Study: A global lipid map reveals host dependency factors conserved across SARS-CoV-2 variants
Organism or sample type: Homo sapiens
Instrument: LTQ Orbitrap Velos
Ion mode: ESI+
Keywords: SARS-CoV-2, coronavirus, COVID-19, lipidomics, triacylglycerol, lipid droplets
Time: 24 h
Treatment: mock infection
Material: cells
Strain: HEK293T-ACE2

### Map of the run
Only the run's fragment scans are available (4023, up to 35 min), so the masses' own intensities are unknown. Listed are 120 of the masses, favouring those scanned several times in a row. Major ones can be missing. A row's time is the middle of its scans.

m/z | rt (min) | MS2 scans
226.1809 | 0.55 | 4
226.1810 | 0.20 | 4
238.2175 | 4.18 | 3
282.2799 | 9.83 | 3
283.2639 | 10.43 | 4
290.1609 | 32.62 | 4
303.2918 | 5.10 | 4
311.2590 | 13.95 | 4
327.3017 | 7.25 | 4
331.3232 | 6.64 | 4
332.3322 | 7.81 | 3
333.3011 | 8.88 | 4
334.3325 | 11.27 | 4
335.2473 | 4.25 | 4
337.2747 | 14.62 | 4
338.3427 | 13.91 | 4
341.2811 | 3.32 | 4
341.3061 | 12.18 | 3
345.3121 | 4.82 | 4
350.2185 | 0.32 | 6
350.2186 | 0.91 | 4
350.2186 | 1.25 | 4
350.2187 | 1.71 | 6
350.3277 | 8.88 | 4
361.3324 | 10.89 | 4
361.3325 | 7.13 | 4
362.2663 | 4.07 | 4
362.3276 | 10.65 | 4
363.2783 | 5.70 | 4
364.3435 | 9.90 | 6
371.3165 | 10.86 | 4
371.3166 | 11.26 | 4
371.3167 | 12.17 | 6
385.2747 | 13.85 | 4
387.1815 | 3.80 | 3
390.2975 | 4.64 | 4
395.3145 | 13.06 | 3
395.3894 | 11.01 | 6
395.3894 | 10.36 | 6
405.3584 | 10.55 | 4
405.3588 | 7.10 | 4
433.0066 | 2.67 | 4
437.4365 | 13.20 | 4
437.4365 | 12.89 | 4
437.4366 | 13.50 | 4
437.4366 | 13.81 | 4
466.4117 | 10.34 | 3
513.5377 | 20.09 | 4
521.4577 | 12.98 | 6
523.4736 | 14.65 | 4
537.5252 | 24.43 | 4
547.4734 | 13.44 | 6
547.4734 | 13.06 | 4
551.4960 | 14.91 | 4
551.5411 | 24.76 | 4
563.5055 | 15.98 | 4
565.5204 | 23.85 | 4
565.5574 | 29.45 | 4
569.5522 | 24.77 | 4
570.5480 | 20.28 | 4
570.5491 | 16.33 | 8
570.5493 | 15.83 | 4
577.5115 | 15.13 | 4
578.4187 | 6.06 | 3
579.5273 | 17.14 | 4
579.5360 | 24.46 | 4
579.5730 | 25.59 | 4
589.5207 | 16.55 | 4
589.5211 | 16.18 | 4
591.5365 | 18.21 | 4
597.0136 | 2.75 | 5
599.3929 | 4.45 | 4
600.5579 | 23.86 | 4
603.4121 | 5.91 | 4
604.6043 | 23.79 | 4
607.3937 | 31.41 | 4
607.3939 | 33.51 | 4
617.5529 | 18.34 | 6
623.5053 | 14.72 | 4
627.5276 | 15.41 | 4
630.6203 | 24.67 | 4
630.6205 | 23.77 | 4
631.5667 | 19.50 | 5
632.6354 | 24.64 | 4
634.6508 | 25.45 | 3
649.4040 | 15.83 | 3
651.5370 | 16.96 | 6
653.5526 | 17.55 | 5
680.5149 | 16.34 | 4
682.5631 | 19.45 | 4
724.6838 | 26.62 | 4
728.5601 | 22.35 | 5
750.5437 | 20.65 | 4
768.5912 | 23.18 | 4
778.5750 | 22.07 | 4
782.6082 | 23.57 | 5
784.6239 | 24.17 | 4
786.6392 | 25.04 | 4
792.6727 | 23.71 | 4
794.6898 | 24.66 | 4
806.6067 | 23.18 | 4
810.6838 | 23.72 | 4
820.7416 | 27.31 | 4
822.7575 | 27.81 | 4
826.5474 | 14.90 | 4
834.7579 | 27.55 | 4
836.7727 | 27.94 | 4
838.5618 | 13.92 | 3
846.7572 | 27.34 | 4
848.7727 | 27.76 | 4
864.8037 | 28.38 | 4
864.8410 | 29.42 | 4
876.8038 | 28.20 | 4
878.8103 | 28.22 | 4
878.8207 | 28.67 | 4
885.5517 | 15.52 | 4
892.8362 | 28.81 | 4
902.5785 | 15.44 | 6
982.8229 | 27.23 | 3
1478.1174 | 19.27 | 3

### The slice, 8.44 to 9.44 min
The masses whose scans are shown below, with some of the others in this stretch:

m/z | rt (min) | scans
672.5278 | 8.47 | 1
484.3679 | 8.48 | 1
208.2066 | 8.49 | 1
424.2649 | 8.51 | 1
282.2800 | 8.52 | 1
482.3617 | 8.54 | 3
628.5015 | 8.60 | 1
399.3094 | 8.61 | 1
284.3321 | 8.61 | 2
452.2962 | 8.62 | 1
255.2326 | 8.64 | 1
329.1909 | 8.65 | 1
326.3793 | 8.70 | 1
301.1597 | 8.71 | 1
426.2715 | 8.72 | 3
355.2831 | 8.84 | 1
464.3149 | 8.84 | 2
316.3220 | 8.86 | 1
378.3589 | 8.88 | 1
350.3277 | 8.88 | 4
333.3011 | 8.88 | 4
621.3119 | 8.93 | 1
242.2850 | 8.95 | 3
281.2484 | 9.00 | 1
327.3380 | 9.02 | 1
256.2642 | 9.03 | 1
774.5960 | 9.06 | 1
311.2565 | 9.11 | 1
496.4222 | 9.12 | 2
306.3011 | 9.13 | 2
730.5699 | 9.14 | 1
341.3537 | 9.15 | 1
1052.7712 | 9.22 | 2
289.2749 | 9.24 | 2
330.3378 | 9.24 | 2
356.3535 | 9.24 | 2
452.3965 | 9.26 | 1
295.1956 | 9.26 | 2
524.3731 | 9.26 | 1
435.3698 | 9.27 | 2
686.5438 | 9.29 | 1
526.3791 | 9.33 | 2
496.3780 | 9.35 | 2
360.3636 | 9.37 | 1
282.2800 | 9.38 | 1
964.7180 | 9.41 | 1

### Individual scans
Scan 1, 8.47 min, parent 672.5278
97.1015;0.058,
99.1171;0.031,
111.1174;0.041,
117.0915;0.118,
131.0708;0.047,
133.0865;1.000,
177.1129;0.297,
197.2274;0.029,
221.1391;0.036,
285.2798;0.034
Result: Tentatively CCCCCCCCCCCCCCOCCOCCOCCOCCOCCOCCOCCOCCOCCOCCO or a related isomer (C34H70O11, [M+NH4]+). Likely class: Organooxygen compounds.
Annotated peaks: 97.1015 = C7H13+; 111.1174 = C8H15+; 117.0915 = C6H13O2+; 131.0708 = C6H11O3+; 133.0865 = C6H13O3+; 177.1129 = C8H17O4+
Chance of each structure for C34H70O11 [M+NH4]+: CCCCCCCCCCCCCCOCCOCCOCCOCCOCCOCCOCCOCCOCCOCCO, p=0.49; not listed, p=0.51

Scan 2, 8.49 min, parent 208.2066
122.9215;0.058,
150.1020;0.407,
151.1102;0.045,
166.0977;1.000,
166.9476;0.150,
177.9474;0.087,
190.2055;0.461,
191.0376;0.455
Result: Best ion formula, uncertain: C14H26N+. Some main peaks are unassigned, so the spectrum may be mixed.

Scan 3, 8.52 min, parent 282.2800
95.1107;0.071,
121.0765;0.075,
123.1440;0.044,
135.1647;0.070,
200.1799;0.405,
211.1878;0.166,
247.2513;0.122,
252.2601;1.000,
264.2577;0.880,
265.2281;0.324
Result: Best ion formula, uncertain: C18H36NO+. Some main peaks are unassigned, so the spectrum may be mixed.

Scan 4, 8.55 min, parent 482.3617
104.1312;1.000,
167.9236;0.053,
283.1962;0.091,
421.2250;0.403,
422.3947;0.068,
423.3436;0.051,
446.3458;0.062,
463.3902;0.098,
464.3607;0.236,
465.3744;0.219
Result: Ion formula C24H53NO6P+; adduct and structure open. A better scan would help confirm this. Some main peaks are unassigned, so the spectrum may be mixed.

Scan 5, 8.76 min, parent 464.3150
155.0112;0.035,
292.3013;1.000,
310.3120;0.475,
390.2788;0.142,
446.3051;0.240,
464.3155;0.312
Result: Lipid LPE O-18:2 (C23H46NO6P, [M+H]+); chains and positions are not fixed.
Annotated peaks: 292.3013 = C20H38N+; 310.3120 = C20H40NO+; 390.2788 = C20H41NO4P+ (C3H6O2 lost); 446.3051 = C23H45NO5P+ (H2O lost); 464.3155 = C23H47NO6P+ precursor

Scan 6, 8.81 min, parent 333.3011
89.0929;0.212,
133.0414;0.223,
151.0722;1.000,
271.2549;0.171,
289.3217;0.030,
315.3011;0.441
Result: Ion formula C19H41O4+; adduct and structure open. A better scan would help confirm this. Some main peaks are unassigned, so the spectrum may be mixed.

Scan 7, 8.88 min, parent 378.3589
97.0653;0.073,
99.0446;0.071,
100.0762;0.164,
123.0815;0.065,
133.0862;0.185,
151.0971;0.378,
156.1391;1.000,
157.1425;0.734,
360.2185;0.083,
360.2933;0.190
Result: Fragments with one fitting formula: 123.0815 C8H11O+. No confident formula. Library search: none.

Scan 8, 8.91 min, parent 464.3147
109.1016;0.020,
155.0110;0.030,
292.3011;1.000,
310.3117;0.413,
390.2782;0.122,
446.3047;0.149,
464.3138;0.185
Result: Lipid LPE O-18:2 (C23H46NO6P, [M+H]+); chains and positions are not fixed.
Annotated peaks: 292.3011 = C20H38N+; 310.3117 = C20H40NO+; 390.2782 = C20H41NO4P+ (C3H6O2 lost); 446.3047 = C23H45NO5P+ (H2O lost); 464.3138 = C23H47NO6P+ precursor

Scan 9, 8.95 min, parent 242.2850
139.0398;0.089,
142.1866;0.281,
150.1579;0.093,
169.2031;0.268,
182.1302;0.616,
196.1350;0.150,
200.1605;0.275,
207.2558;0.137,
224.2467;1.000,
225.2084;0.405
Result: Best ion formula, uncertain: C16H36N+. Some main peaks are unassigned, so the spectrum may be mixed.

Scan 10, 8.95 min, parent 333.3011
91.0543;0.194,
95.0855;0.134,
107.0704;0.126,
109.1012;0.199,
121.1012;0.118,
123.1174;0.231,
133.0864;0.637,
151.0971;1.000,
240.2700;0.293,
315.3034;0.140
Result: C19H41O4+; most likely C19H40O4 as [M+H]+. No structure assigned.
Annotated peaks: 91.0543 = C7H7+; 95.0855 = C7H11+; 107.0704 = C4H11O3+; 109.1012 = C8H13+; 121.1012 = C9H13+; 123.1174 = C9H15+; 151.0971 = C6H15O4+
Chance of each structure for C19H40O4 [M+H]+: 2-[2-(2-tridecoxyethoxy)ethoxy]ethanol, CCCCCCCCCCCCCOCCOCCOCCO, p=0.48; 2-[2-(2-tridecan-5-yloxyethoxy)ethoxy]ethanol, CCCCCCCCC(CCCC)OCCOCCOCCO, p=0.03; not listed, p=0.49

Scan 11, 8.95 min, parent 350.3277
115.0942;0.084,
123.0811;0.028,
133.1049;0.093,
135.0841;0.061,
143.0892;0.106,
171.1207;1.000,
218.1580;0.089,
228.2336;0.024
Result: Best ion formula, uncertain: C19H44NO4+. Another ion of the same compound would help confirm this. Some main peaks are unassigned, so the spectrum may be mixed.

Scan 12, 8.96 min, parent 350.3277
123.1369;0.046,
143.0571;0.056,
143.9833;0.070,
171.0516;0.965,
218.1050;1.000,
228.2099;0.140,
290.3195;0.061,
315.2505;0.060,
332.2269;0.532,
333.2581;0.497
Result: Best ion formula, uncertain: C19H44NO4+. Another ion of the same compound would help confirm this. Some main peaks are unassigned, so the spectrum may be mixed.

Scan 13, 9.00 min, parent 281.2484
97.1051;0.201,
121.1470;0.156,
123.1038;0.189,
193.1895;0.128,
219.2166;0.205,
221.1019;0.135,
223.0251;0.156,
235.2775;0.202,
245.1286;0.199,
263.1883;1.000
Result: Best ion formula, uncertain: C18H33O2+. A better scan would help confirm this. Some main peaks are unassigned, so the spectrum may be mixed.

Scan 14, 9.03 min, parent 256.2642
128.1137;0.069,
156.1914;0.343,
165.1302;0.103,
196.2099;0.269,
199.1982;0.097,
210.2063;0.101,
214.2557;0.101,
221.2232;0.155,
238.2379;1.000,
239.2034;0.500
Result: Best ion formula, uncertain: C16H34NO+. Some main peaks are unassigned, so the spectrum may be mixed.

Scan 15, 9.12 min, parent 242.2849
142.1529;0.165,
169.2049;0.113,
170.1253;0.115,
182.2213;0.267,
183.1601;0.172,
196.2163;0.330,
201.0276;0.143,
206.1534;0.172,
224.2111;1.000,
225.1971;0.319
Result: Best ion formula, uncertain: C16H36N+. Some main peaks are unassigned, so the spectrum may be mixed.

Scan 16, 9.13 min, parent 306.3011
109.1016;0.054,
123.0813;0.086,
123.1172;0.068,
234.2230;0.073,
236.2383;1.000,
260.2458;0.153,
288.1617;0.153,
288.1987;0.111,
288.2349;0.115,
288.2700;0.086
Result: No confident formula. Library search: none.

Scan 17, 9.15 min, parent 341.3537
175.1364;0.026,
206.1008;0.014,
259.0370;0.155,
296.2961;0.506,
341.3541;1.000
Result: Tentatively N-[3-(dimethylamino)propyl]hexadecanamide, CCCCCCCCCCCCCCCC(=O)NCCCN(C)C or a related isomer (C21H44N2O, [M+H]+). Likely class: Fatty Acyls.
Annotated peaks: 296.2961 = C19H38NO+ (C2H7N lost); 341.3541 = C21H45N2O+ precursor

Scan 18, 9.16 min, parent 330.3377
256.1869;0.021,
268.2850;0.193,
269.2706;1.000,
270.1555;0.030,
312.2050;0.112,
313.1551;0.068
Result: Ion formula C20H44NO2+; adduct and structure open.

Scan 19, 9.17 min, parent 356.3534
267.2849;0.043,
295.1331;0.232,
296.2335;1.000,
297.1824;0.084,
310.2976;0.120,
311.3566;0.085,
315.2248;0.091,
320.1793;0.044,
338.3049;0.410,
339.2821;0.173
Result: Best ion formula, uncertain: C22H46NO2+. Some main peaks are unassigned, so the spectrum may be mixed.

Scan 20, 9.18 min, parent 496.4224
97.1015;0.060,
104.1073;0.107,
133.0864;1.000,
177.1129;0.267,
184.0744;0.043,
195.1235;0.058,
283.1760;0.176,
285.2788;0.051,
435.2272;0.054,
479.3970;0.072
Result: Tentatively 3,6,9,12,15,18-Hexaoxadotriacontan-1-ol, CCCCCCCCCCCCCCOCCOCCOCCOCCOCCOCCO or a related isomer (C26H54O7, [M+NH4]+). Likely class: Organooxygen compounds.
Annotated peaks: 97.1015 = C7H13+; 195.1235 = C8H19O5+; 283.1760 = C12H27O7+; 479.3970 = C26H55O7+ (NH3 lost)
Chance of each structure for C26H54O7 [M+NH4]+: 3,6,9,12,15,18-Hexaoxadotriacontan-1-ol, CCCCCCCCCCCCCCOCCOCCOCCOCCOCCOCCO, p=0.41; CCCCCCCCCCCCC(C)OCCOCCOCCOCCOCCOCCO (in silico), p=0.07; not listed, p=0.52

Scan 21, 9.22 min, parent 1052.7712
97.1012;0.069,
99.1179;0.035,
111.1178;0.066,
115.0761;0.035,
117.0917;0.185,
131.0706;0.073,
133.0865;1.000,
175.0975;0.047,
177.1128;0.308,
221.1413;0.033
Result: C52H110NO19+; most likely C52H106O19 as [M+NH4]+. No structure assigned.
Annotated peaks: 97.1012 = C7H13+; 111.1178 = C8H15+; 117.0917 = C6H13O2+; 131.0706 = C6H11O3+; 133.0865 = C6H13O3+; 175.0975 = C8H15O4+; 177.1128 = C8H17O4+
Chance of each structure for C52H106O19 [M+NH4]+: CCCCCCCCCCCCCCCCOCCOCCOCCOCCOCCOCCOCCOCCOCCOCCOCCOCCOCCOCCOCCOCCOCCOCCO, p=0.45; not listed, p=0.55

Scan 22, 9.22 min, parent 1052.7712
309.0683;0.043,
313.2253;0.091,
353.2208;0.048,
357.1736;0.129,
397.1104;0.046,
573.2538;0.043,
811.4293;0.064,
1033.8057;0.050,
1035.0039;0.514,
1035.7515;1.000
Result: Best ion formula, uncertain: C52H110NO19+. A better scan would help confirm this.

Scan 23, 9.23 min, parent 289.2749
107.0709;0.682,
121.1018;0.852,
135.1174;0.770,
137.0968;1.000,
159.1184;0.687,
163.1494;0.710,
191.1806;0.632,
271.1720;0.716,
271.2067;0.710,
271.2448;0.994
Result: Best ion formula, uncertain: C17H37O3+. A better scan would help confirm this.

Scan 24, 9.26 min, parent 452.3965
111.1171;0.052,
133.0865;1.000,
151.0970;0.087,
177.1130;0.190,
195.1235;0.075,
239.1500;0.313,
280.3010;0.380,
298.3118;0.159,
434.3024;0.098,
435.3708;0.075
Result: Likely CCCCCCCCCCCCCCOCCOCCOCCOCCOCCO or a close isomer (C24H50O6, [M+NH4]+). Likely class: Organooxygen compounds.
Annotated peaks: 111.1171 = C8H15+; 151.0970 = C6H15O4+; 195.1235 = C8H19O5+; 239.1500 = C10H23O6+; 435.3708 = C24H51O6+ (NH3 lost)

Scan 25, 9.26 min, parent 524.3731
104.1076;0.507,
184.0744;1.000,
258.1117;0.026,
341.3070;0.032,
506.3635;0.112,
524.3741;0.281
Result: Lipid: LPC 18:0 (C26H54NO7P, [M+H]+).
Annotated peaks: 104.1076 = C5H14NO+; 184.0744 = C5H15NO4P+; 506.3635 = C26H53NO6P+ (H2O lost); 524.3741 = C26H55NO7P+ precursor

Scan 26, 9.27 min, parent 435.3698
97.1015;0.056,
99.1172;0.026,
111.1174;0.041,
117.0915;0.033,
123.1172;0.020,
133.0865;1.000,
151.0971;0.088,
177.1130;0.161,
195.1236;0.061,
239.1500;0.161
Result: Elutes with scan 24, and the two masses fit one molecule, C24H50O6, as [M+NH4]+ there and [M+H]+ here. Tentatively CCCCCCCCCCCCCCOCCOCCOCCOCCOCCO or a related isomer (C24H50O6, [M+H]+). Likely class: Organooxygen compounds.
Annotated peaks: 97.1015 = C7H13+; 111.1174 = C8H15+; 151.0971 = C6H15O4+; 195.1236 = C8H19O5+; 239.1500 = C10H23O6+

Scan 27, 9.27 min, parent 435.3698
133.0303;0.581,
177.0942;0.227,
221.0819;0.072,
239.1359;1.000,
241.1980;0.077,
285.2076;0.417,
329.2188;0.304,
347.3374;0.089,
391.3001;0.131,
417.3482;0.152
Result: Elutes with scan 24, and the two masses fit one molecule, C24H50O6, as [M+NH4]+ there and [M+H]+ here. That would make the ion C24H51O6+.

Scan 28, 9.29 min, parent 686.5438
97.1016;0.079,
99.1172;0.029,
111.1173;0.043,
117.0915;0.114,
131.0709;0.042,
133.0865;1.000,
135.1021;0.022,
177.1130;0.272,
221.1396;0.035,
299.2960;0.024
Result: Tentatively CCCCCCCCCCCCCCCOCCOCCOCCOCCOCCOCCOCCOCCOCCOCCO or a related isomer (C35H72O11, [M+NH4]+). Likely class: Organooxygen compounds.
Annotated peaks: 97.1016 = C7H13+; 111.1173 = C8H15+; 117.0915 = C6H13O2+; 131.0709 = C6H11O3+; 133.0865 = C6H13O3+; 177.1130 = C8H17O4+
Chance of each structure for C35H72O11 [M+NH4]+: CCCCCCCCCCCCCCCOCCOCCOCCOCCOCCOCCOCCOCCOCCOCCO, p=0.33; not listed, p=0.67

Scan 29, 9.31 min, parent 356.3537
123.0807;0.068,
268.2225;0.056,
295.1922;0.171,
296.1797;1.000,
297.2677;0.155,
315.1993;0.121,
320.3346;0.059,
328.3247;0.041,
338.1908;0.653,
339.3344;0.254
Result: Best ion formula, uncertain: C22H46NO2+. Some main peaks are unassigned, so the spectrum may be mixed.

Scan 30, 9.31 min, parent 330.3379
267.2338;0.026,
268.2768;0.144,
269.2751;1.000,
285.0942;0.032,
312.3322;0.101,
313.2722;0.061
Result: Ion formula C20H44NO2+; adduct and structure open. A better scan would help confirm this. Some main peaks are unassigned, so the spectrum may be mixed.

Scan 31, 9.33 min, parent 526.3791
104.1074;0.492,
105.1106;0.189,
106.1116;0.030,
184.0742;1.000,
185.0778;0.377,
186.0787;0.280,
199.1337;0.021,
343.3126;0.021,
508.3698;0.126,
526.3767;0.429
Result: Ion formula C26H55NO7P+; adduct and structure open. Likely class: Glycerophospholipids. The selected precursor is its M+2 isotope peak.

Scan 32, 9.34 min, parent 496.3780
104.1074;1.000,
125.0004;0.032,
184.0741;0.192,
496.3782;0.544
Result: Probably LPC O-17:0, C25H54NO6P, as [M+H]+.
Annotated peaks: 104.1074 = C5H14NO+; 184.0741 = C5H15NO4P+; 496.3782 = C25H55NO6P+ precursor

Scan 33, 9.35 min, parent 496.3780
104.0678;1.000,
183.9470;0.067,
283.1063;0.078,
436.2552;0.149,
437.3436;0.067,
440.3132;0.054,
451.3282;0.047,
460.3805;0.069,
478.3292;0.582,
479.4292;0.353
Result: Best ion formula, uncertain: C25H55NO6P+. Some main peaks are unassigned, so the spectrum may be mixed.

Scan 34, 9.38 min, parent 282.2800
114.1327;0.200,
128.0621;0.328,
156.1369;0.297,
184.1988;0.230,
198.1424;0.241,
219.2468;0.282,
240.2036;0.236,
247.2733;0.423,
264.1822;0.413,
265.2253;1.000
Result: Best ion formula, uncertain: C18H36NO+. Some main peaks are unassigned, so the spectrum may be mixed.

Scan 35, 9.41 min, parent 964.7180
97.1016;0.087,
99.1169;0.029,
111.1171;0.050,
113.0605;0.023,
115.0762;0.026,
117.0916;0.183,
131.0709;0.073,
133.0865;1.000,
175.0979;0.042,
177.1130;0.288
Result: C48H102NO17+; most likely C48H98O17 as [M+NH4]+. No structure assigned. Likely class: Organooxygen compounds.
Annotated peaks: 97.1016 = C7H13+; 111.1171 = C8H15+; 117.0916 = C6H13O2+; 131.0709 = C6H11O3+; 133.0865 = C6H13O3+; 175.0979 = C8H15O4+; 177.1130 = C8H17O4+
Chance of each structure for C48H98O17 [M+NH4]+: CCCCCCCCCCCCCCCCOCCOCCOCCOCCOCCOCCOCCOCCOCCOCCOCCOCCOCCOCCOCCOCCO, p=0.47; not listed, p=0.53

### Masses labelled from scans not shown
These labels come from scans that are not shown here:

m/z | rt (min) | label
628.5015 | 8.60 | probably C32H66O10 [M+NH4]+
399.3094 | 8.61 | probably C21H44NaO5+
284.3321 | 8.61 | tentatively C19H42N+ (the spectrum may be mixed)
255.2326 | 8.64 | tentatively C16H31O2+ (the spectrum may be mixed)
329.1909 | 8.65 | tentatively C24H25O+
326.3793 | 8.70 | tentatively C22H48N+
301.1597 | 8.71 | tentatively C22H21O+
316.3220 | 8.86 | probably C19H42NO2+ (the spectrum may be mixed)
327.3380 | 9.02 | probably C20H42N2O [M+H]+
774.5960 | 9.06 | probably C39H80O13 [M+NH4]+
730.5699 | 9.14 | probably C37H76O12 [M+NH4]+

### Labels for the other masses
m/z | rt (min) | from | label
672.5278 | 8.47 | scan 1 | tentatively CCCCCCCCCCCCCCOCCOCCOCCOCCOCCOCCOCCOCCOCCOCCO or an isomer, C34H70O11 [M+NH4]+, usually a lab contaminant
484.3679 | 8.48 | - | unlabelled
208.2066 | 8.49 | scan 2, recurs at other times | tentatively C14H26N+ (the spectrum may be mixed) (perhaps background, or a peak's tail)
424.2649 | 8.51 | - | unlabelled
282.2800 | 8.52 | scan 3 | tentatively C18H36NO+ (the spectrum may be mixed)
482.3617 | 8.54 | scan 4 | probably C24H53NO6P+ (the spectrum may be mixed)
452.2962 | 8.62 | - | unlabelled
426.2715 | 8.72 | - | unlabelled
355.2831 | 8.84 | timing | probably [M+Na]+ of the molecule that gives 333.3011 (C19H40O4)
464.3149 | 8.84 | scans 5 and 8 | LPE O-18:2, C23H46NO6P [M+H]+
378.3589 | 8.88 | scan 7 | unlabelled
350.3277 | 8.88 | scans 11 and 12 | tentatively C19H44NO4+ (the spectrum may be mixed)
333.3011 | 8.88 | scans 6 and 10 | probably C19H40O4 [M+H]+
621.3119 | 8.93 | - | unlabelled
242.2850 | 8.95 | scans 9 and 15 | tentatively C16H36N+ (the spectrum may be mixed)
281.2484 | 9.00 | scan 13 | tentatively C18H33O2+ (the spectrum may be mixed)
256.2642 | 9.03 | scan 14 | tentatively C16H34NO+ (the spectrum may be mixed)
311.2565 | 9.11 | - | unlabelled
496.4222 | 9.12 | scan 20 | tentatively 3,6,9,12,15,18-Hexaoxadotriacontan-1-ol or an isomer, C26H54O7 [M+NH4]+, usually a lab contaminant
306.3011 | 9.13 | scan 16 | unlabelled
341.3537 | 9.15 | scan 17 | tentatively N-[3-(dimethylamino)propyl]hexadecanamide or an isomer, C21H44N2O [M+H]+, usually a lab contaminant
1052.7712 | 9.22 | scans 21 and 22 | probably C52H106O19 [M+NH4]+
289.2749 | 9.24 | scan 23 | tentatively C17H37O3+
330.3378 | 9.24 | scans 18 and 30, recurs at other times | C20H44NO2+ (perhaps background, or a peak's tail)
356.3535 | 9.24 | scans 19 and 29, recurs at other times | tentatively C22H46NO2+ (the spectrum may be mixed) (perhaps background, or a peak's tail)
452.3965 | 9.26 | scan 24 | likely CCCCCCCCCCCCCCOCCOCCOCCOCCOCCO or an isomer, C24H50O6 [M+NH4]+, usually a lab contaminant
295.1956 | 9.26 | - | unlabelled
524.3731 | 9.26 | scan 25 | LPC 18:0, C26H54NO7P [M+H]+
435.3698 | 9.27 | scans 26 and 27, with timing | probably [M+H]+ of the molecule that gives 452.3965 (likely CCCCCCCCCCCCCCOCCOCCOCCOCCOCCO or an isomer), usually a lab contaminant
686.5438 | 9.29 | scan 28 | tentatively CCCCCCCCCCCCCCCOCCOCCOCCOCCOCCOCCOCCOCCOCCOCCO or an isomer, C35H72O11 [M+NH4]+, usually a lab contaminant
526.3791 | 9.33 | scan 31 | perhaps an isotope peak of C26H55NO7P+
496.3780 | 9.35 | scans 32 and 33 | likely LPC O-17:0, C25H54NO6P [M+H]+
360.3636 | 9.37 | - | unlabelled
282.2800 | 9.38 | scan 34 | tentatively C18H36NO+ (the spectrum may be mixed)
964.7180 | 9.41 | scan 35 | probably C48H98O17 [M+NH4]+

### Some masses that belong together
- At 8.88 min, 2 masses probably come from one molecule, C19H40O4: 333.3011 [M+H]+ and 355.2831 [M+Na]+.
- At 9.26 min, 2 masses probably come from one molecule, likely CCCCCCCCCCCCCCOCCOCCOCCOCCOCCO or an isomer (C24H50O6), usually a lab contaminant: 452.3965 [M+NH4]+ and 435.3698 [M+H]+.